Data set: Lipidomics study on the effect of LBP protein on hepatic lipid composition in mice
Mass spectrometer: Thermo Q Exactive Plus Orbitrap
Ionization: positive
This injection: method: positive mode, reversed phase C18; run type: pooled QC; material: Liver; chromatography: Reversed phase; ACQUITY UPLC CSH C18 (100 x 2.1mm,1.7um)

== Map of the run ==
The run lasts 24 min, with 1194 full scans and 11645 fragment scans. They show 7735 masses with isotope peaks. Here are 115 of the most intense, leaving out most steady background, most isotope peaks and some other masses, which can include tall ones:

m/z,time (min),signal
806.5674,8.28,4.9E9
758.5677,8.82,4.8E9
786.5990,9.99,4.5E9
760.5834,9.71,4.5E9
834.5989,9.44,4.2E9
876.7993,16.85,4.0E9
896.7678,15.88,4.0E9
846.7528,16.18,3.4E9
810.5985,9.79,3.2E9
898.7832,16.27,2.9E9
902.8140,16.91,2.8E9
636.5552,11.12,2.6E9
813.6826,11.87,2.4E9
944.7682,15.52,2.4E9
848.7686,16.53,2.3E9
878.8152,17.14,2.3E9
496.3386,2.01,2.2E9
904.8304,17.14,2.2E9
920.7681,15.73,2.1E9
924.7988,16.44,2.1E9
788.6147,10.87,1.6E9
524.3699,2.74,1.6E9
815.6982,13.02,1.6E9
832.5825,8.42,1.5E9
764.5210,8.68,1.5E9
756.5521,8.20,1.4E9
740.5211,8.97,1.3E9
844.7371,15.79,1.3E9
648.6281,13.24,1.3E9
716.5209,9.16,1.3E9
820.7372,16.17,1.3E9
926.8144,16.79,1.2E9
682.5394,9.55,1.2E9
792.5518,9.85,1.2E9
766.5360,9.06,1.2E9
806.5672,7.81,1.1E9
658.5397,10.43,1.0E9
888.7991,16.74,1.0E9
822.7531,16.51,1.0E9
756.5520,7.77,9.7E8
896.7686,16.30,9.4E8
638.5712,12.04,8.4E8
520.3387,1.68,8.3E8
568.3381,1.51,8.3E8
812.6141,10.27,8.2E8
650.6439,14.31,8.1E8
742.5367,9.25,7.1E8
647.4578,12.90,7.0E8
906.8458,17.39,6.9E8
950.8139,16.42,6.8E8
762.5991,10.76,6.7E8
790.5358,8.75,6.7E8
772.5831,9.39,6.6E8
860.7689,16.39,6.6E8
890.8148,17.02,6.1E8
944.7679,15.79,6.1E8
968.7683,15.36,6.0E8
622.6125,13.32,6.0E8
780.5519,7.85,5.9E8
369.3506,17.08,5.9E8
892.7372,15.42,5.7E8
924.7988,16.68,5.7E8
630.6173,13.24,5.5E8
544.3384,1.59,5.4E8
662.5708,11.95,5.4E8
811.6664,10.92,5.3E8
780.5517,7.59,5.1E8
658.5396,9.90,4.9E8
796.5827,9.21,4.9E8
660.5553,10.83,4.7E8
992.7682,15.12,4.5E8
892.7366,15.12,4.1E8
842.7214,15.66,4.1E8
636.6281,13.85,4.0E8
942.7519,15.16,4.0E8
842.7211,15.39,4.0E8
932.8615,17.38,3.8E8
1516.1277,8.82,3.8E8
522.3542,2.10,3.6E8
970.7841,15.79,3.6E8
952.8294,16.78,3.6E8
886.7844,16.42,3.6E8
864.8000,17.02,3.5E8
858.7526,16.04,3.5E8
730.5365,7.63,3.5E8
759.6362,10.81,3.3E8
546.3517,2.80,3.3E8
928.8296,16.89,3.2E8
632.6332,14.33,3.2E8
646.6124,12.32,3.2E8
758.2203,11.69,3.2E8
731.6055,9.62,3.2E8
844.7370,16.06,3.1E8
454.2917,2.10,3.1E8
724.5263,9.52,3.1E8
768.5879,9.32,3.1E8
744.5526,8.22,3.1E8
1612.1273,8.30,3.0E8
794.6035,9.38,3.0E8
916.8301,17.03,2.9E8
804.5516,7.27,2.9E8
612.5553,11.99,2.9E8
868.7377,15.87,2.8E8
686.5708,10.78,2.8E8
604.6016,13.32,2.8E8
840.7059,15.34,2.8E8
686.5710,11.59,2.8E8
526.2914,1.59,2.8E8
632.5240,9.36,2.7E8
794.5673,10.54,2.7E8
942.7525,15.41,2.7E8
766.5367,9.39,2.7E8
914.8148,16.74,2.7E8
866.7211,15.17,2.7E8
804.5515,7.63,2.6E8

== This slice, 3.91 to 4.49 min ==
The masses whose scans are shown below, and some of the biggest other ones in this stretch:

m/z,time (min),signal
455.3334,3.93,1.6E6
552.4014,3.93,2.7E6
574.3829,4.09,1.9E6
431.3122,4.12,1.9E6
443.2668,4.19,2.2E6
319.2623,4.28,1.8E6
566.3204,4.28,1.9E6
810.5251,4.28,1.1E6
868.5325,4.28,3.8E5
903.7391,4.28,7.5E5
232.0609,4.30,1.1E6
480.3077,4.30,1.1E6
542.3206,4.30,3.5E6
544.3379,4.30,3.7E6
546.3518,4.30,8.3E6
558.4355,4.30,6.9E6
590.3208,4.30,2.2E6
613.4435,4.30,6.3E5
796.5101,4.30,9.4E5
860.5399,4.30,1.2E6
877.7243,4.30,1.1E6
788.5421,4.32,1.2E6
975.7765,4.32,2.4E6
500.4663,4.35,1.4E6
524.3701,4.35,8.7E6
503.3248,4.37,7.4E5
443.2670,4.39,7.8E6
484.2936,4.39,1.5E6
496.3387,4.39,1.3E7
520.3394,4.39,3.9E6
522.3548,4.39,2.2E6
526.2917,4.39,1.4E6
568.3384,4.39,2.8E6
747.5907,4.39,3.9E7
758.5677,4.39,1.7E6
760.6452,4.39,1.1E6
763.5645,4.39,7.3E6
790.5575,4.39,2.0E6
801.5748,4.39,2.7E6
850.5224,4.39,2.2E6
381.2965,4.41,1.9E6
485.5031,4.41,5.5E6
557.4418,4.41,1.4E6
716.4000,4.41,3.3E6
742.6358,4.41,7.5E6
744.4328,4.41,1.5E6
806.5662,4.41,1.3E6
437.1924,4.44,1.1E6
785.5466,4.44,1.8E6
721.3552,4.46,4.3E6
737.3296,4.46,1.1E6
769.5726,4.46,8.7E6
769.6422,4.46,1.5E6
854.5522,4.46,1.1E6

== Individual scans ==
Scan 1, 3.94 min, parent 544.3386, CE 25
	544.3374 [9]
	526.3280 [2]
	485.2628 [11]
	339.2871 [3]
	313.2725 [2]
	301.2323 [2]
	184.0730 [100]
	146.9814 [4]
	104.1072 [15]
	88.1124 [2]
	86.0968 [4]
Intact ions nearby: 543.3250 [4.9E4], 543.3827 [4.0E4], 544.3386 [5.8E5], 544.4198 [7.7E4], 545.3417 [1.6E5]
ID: Probably LPC 20:4, C28H50NO7P, as [M+H]+. Confidence 0.89.
Peak formulas, by exact mass:
544.3374 C28H51NO7P+ (precursor)
184.0730 C5H15NO4P+
104.1072 C5H14NO+

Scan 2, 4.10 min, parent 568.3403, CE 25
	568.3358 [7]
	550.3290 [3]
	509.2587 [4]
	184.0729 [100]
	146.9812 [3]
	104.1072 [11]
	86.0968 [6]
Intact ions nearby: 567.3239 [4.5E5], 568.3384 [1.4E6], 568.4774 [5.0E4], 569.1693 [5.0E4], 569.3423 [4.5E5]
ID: Probably LPC 22:6, C30H50NO7P, as [M+H]+. Confidence 0.84.
Peak formulas, by exact mass:
568.3358 C30H51NO7P+ (precursor)
184.0729 C5H15NO4P+
104.1072 C5H14NO+
86.0968 C5H12N+

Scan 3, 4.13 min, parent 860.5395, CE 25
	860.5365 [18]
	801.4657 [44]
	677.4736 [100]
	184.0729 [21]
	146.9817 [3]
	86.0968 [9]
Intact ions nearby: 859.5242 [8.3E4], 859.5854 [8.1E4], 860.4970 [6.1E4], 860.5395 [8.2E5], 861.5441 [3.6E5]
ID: Probably PC 38:6;O2, C46H80NO10P, as [M+Na]+. Confidence 0.74.
Peak formulas, by exact mass:
860.5365 C46H80NNaO10P+ (precursor)
801.4657 C43H71NaO10P+
86.0968 C5H12N+

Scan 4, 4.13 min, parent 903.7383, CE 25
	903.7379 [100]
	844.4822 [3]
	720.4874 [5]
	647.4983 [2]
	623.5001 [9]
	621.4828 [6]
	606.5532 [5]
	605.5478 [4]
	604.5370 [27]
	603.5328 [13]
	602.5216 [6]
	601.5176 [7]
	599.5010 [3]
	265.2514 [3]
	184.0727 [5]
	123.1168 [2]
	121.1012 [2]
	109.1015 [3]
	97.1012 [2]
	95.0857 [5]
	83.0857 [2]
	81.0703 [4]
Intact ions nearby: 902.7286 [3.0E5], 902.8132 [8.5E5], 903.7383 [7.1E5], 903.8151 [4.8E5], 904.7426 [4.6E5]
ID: Composition C57H100NaO6+; not identified further.

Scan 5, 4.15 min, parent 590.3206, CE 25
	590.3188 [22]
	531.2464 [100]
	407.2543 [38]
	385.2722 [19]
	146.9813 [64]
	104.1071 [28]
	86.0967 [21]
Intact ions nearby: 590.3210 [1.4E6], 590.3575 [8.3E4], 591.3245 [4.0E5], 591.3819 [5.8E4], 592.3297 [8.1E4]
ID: Composition C30H50NNaO7P+; not identified further. Confidence 0.97. Likely class: Glycerophospholipids.
Peak formulas, by exact mass:
590.3188 C30H50NNaO7P+ (precursor)
407.2543 C18H41NaO6P+
146.9813 C2H5NaO4P+
104.1071 C5H14NO+
86.0967 C5H12N+

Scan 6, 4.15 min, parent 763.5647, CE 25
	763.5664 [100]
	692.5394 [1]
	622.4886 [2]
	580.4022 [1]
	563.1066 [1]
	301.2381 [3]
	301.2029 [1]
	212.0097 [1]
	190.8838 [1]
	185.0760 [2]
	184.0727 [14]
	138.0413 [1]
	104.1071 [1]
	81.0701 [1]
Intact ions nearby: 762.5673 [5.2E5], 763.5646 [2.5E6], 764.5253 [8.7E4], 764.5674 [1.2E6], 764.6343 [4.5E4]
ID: Small ions: 104.1071 C5H14NO+, 81.0701 C6H9+. Formula: undetermined. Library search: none.

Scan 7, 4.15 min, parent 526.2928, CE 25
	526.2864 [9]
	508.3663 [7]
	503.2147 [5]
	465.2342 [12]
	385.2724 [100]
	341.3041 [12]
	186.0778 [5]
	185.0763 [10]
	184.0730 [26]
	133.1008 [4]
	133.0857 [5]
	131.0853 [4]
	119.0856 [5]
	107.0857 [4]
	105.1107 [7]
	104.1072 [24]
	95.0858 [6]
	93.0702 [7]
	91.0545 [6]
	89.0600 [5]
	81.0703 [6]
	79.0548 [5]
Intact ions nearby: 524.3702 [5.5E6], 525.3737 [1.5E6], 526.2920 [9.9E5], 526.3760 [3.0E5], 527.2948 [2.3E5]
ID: Best ion formula, uncertain: C27H45NO7P+.

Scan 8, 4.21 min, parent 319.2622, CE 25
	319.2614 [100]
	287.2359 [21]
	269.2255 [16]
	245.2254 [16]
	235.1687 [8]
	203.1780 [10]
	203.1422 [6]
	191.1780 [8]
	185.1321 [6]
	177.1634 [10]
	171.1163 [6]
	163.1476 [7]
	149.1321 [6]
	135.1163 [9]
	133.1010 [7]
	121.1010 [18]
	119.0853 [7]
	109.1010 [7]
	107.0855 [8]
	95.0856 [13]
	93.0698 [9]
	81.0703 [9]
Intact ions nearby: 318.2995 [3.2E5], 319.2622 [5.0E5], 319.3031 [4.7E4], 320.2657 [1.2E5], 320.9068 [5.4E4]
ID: Small ions: 149.1321 C11H17+, 133.1010 C10H13+, 121.1010 C9H13+, 119.0853 C9H11+, 109.1010 C8H13+, 107.0855 C8H11+, 95.0856 C7H11+, 93.0698 C7H9+, 81.0703 C6H9+. Formula: undetermined. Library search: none.

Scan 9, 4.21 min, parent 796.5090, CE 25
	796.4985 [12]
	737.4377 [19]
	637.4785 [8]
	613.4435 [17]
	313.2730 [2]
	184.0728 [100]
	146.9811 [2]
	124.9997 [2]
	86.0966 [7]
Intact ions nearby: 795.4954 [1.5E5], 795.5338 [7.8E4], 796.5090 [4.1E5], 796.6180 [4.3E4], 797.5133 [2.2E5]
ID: Probably PS 37:5, C43H74NO10P, as [M+H]+. Confidence 0.78.
Peak formulas, by exact mass:
737.4377 C40H66O10P+
637.4785 C34H70O8P+
613.4435 C31H66O9P+
184.0728 C5H15NO4P+
86.0966 C5H12N+

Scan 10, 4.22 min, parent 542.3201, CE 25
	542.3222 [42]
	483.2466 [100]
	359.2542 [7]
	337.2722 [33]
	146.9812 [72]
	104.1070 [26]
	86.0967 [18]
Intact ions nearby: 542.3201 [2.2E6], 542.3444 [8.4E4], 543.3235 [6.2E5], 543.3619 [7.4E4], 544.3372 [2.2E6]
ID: Composition C26H50NNaO7P+; not identified further. Confidence 0.98. Likely class: Glycerophospholipids.
Peak formulas, by exact mass:
542.3222 C26H50NNaO7P+ (precursor)
337.2722 C19H38NaO3+
146.9812 C2H5NaO4P+
104.1070 C5H14NO+
86.0967 C5H12N+

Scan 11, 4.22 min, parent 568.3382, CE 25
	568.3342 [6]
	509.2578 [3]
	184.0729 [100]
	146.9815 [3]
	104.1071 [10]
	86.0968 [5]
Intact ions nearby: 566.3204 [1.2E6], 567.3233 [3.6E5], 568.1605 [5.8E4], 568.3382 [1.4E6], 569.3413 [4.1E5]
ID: Probably LPC 22:6, C30H50NO7P, as [M+H]+. Confidence 0.84.
Peak formulas, by exact mass:
568.3342 C30H51NO7P+ (precursor)
184.0729 C5H15NO4P+
104.1071 C5H14NO+
86.0968 C5H12N+

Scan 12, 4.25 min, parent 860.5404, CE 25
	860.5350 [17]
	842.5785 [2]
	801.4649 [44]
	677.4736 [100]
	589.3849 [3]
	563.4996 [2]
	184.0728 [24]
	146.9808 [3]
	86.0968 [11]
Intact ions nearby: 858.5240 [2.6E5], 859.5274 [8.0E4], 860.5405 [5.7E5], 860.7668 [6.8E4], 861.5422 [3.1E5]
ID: Probably PC 38:6;O2, C46H80NO10P, as [M+Na]+. Confidence 0.74.
Peak formulas, by exact mass:
860.5350 C46H80NNaO10P+ (precursor)
86.0968 C5H12N+

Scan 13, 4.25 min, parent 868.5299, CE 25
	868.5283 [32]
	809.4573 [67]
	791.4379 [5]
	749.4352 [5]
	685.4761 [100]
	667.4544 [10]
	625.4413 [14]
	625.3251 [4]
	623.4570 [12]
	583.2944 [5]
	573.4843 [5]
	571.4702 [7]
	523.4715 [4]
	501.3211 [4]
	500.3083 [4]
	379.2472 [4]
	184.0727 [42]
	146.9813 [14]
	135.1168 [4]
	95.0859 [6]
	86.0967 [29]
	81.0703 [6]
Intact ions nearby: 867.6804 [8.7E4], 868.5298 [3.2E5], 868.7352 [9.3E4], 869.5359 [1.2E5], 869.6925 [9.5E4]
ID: Best ion formula, uncertain: C44H80NNaO12P+. Confidence 0.66.
Peak formulas, by exact mass:
868.5283 C44H80NNaO12P+ (precursor)
809.4573 C41H71NaO12P+
749.4352 C39H67NaO10P+
623.4570 C38H65NaO3P+
573.4843 C35H66NaO4+
571.4702 C35H64NaO4+
146.9813 C2H5NaO4P+
95.0859 C7H11+
86.0967 C5H12N+
81.0703 C6H9+

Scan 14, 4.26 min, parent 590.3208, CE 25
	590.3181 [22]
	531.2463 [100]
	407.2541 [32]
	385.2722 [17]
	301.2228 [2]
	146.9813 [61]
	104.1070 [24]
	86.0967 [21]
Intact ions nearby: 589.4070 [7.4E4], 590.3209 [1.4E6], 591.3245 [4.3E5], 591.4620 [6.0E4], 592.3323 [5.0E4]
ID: Composition C30H50NNaO7P+; not identified further. Confidence 0.97. Likely class: Glycerophospholipids.
Peak formulas, by exact mass:
590.3181 C30H50NNaO7P+ (precursor)
407.2541 C18H41NaO6P+
146.9813 C2H5NaO4P+
104.1070 C5H14NO+
86.0967 C5H12N+

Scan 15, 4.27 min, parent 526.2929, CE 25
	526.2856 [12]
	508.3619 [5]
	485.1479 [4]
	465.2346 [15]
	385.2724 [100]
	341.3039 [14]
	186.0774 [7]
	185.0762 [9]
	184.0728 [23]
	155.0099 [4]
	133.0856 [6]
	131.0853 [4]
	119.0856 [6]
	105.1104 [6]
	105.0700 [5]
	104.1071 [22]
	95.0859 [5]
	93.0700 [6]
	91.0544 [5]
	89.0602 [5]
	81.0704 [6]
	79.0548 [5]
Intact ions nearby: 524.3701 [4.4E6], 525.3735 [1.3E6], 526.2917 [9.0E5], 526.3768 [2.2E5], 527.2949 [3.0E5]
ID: Best ion formula, uncertain: C27H45NO7P+.

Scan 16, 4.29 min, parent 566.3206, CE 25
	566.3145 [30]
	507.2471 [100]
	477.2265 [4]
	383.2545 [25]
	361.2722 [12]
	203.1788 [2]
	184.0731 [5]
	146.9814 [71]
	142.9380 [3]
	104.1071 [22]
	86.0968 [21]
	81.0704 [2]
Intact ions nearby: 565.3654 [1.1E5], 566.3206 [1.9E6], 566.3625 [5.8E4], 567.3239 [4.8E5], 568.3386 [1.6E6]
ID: Ion C28H50NNaO7P+, likely [M+Na]+ of C28H50NO7P; structure open. Confidence 0.95.
Peak formulas, by exact mass:
507.2471 C25H41NaO7P+
361.2722 C21H38NaO3+
146.9814 C2H5NaO4P+
104.1071 C5H14NO+
86.0968 C5H12N+

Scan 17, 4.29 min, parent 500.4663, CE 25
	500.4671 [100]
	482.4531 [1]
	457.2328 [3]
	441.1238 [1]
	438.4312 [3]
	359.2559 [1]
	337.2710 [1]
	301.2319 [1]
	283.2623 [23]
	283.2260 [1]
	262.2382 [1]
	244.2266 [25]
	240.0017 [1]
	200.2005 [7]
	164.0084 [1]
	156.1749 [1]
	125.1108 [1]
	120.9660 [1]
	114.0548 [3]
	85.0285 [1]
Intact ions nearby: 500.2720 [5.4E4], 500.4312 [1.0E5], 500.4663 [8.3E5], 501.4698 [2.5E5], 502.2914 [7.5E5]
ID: Ion C30H62NO4+, likely [M+H]+ of C30H61NO4; structure open. Confidence 0.73.
Peak formulas, by exact mass:
500.4671 C30H62NO4+ (precursor)
438.4312 C28H56NO2+
262.2382 C14H32NO3+
244.2266 C14H30NO2+
200.2005 C12H26NO+
114.0548 C5H8NO2+
Ranked candidates for C30H61NO4 [M+H]+:
CCCCCCCCCCCCCCCC(=O)OCCN(CCCCCCCC)CCOCCO (in silico): 20%
something else: 80%

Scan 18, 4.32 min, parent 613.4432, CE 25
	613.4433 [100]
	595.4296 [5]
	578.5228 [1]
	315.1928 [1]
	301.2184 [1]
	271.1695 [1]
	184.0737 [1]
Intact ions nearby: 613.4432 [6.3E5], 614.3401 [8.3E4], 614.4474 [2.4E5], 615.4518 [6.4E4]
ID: Elutes with scan 9, which has this ion among its fragments, so it may be a piece formed before the scan. From this scan alone: Best ion formula, uncertain: C36H62NaO6+. A better scan would help confirm this.

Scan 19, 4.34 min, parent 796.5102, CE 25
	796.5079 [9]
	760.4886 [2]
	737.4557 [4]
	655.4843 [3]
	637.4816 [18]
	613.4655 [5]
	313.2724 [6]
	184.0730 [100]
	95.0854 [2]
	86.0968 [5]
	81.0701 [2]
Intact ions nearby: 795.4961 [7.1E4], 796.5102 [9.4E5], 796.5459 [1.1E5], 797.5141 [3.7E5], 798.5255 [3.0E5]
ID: A weak lead: PE 38:6;O2, C43H74NO10P, [M+H]+. Confidence 0.60.
Peak formulas, by exact mass:
796.5079 C43H75NO10P+ (precursor)
184.0730 C5H15NO4P+
86.0968 C5H12N+

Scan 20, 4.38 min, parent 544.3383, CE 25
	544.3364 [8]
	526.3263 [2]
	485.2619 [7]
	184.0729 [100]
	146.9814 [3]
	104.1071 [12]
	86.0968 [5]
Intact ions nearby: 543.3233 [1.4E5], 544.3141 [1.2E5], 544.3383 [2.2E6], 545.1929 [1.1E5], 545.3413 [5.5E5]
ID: Probably LPC 20:4, C28H50NO7P, as [M+H]+. Confidence 0.90.
Peak formulas, by exact mass:
544.3364 C28H51NO7P+ (precursor)
184.0729 C5H15NO4P+
104.1071 C5H14NO+
86.0968 C5H12N+

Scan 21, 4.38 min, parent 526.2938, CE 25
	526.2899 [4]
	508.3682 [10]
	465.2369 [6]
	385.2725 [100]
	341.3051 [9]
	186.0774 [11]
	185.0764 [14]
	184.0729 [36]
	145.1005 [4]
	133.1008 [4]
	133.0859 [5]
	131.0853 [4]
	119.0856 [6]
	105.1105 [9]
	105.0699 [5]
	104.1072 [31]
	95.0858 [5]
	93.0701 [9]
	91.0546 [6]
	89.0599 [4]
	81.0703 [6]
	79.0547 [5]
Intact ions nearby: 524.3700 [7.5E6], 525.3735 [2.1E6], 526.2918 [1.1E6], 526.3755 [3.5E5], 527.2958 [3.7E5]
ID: Best ion formula, uncertain: C27H45NO7P+.

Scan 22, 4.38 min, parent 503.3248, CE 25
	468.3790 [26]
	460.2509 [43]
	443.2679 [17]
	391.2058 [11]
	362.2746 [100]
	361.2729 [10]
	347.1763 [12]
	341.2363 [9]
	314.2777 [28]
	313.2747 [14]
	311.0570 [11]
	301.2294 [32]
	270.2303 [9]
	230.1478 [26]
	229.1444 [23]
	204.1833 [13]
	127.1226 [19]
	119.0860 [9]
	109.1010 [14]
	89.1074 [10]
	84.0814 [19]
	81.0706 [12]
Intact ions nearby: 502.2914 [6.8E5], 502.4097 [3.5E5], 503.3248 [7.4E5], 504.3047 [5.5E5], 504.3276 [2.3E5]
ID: Small ions: 127.1226 C7H15N2+, 119.0860 C9H11+, 109.1010 C8H13+, 89.1074 C4H13N2+, 84.0814 C5H10N+, 81.0706 C6H9+. Commonly read as 84.0814 (lysine or pipecolate immonium), though other structures fit. Formula: undetermined. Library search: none.

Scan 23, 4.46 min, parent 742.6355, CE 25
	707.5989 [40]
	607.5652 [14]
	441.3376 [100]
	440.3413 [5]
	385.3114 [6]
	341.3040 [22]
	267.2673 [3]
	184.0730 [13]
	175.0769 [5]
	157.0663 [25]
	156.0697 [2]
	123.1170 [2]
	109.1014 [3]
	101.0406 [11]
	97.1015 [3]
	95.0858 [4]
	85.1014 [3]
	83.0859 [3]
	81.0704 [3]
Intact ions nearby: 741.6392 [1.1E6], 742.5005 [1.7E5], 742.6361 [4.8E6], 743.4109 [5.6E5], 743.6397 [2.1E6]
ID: The fragments point to diacylglycerol: DG 18:0_26:6, C47H80O5, [M+NH4]+.
Peak formulas, by exact mass:
707.5989 C47H79O4+
607.5652 C39H75O4+
441.3376 C29H45O3+
385.3114 C26H41O2+
95.0858 C7H11+

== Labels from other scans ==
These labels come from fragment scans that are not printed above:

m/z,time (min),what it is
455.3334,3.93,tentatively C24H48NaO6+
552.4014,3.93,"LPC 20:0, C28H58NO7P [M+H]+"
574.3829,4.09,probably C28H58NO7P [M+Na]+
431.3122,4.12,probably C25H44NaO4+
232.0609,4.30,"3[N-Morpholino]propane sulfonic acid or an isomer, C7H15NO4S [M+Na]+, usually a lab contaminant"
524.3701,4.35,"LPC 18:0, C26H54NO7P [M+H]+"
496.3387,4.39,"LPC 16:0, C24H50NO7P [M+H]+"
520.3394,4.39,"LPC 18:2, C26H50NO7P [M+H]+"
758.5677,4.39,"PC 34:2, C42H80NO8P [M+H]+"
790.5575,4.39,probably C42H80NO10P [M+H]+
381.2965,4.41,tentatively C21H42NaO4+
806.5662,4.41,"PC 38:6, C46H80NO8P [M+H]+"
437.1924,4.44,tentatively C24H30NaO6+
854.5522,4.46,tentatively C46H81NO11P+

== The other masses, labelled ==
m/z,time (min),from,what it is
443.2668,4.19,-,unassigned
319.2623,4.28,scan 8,unassigned
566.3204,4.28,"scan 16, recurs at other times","probably C28H50NO7P [M+Na]+ (perhaps background, or a peak's tail)"
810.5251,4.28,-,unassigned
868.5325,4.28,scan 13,tentatively C44H80NNaO12P+
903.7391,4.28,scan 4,probably C57H100NaO6+
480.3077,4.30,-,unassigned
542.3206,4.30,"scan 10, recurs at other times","C26H50NNaO7P+ (perhaps background, or a peak's tail)"
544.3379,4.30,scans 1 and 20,"likely LPC 20:4, C28H50NO7P [M+H]+"
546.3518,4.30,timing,probably [M+Na]+ of the molecule that gives 524.3701 (LPC 18:0)
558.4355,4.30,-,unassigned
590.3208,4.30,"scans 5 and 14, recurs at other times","C30H50NNaO7P+ (perhaps background, or a peak's tail)"
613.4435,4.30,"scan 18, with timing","C36H62NaO6+, probably an in-source fragment of the molecule that gives 796.5101 (likely PS 37:5)"
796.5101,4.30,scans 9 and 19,"likely PS 37:5, C43H74NO10P [M+H]+"
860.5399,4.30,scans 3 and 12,"likely PC 38:6;O2, C46H80NO10P [M+Na]+"
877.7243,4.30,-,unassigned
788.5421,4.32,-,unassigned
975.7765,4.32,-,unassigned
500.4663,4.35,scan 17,probably C30H61NO4 [M+H]+
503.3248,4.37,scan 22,unassigned
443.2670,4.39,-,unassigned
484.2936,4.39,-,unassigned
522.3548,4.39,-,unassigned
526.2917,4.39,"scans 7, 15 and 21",tentatively C27H45NO7P+
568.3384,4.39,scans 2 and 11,"likely LPC 22:6, C30H50NO7P [M+H]+"
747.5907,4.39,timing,probably [M+Na]+ of the molecule that gives 742.6358 (DG 18:0_26:6)
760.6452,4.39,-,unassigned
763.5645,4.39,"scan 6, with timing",probably [M+K]+ of the molecule that gives 742.6358 (DG 18:0_26:6)
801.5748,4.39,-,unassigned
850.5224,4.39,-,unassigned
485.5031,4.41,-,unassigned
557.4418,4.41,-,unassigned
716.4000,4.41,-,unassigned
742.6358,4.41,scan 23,"DG 18:0_26:6, C47H80O5 [M+NH4]+"
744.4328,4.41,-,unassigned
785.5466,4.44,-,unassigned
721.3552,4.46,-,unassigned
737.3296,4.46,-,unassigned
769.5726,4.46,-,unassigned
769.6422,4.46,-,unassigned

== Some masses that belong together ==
- At 4.30 min, 2 masses probably come from one molecule, likely PS 37:5 (C43H74NO10P): 796.5101 [M+H]+ and 613.4435 fragment.
- At 4.35 min, 2 masses probably come from one molecule, LPC 18:0 (C26H54NO7P): 524.3701 [M+H]+ and 546.3518 [M+Na]+.
- At 4.41 min, 3 masses probably come from one molecule, DG 18:0_26:6 (C47H80O5): 742.6358 [M+NH4]+, 747.5907 [M+Na]+ and 763.5645 [M+K]+.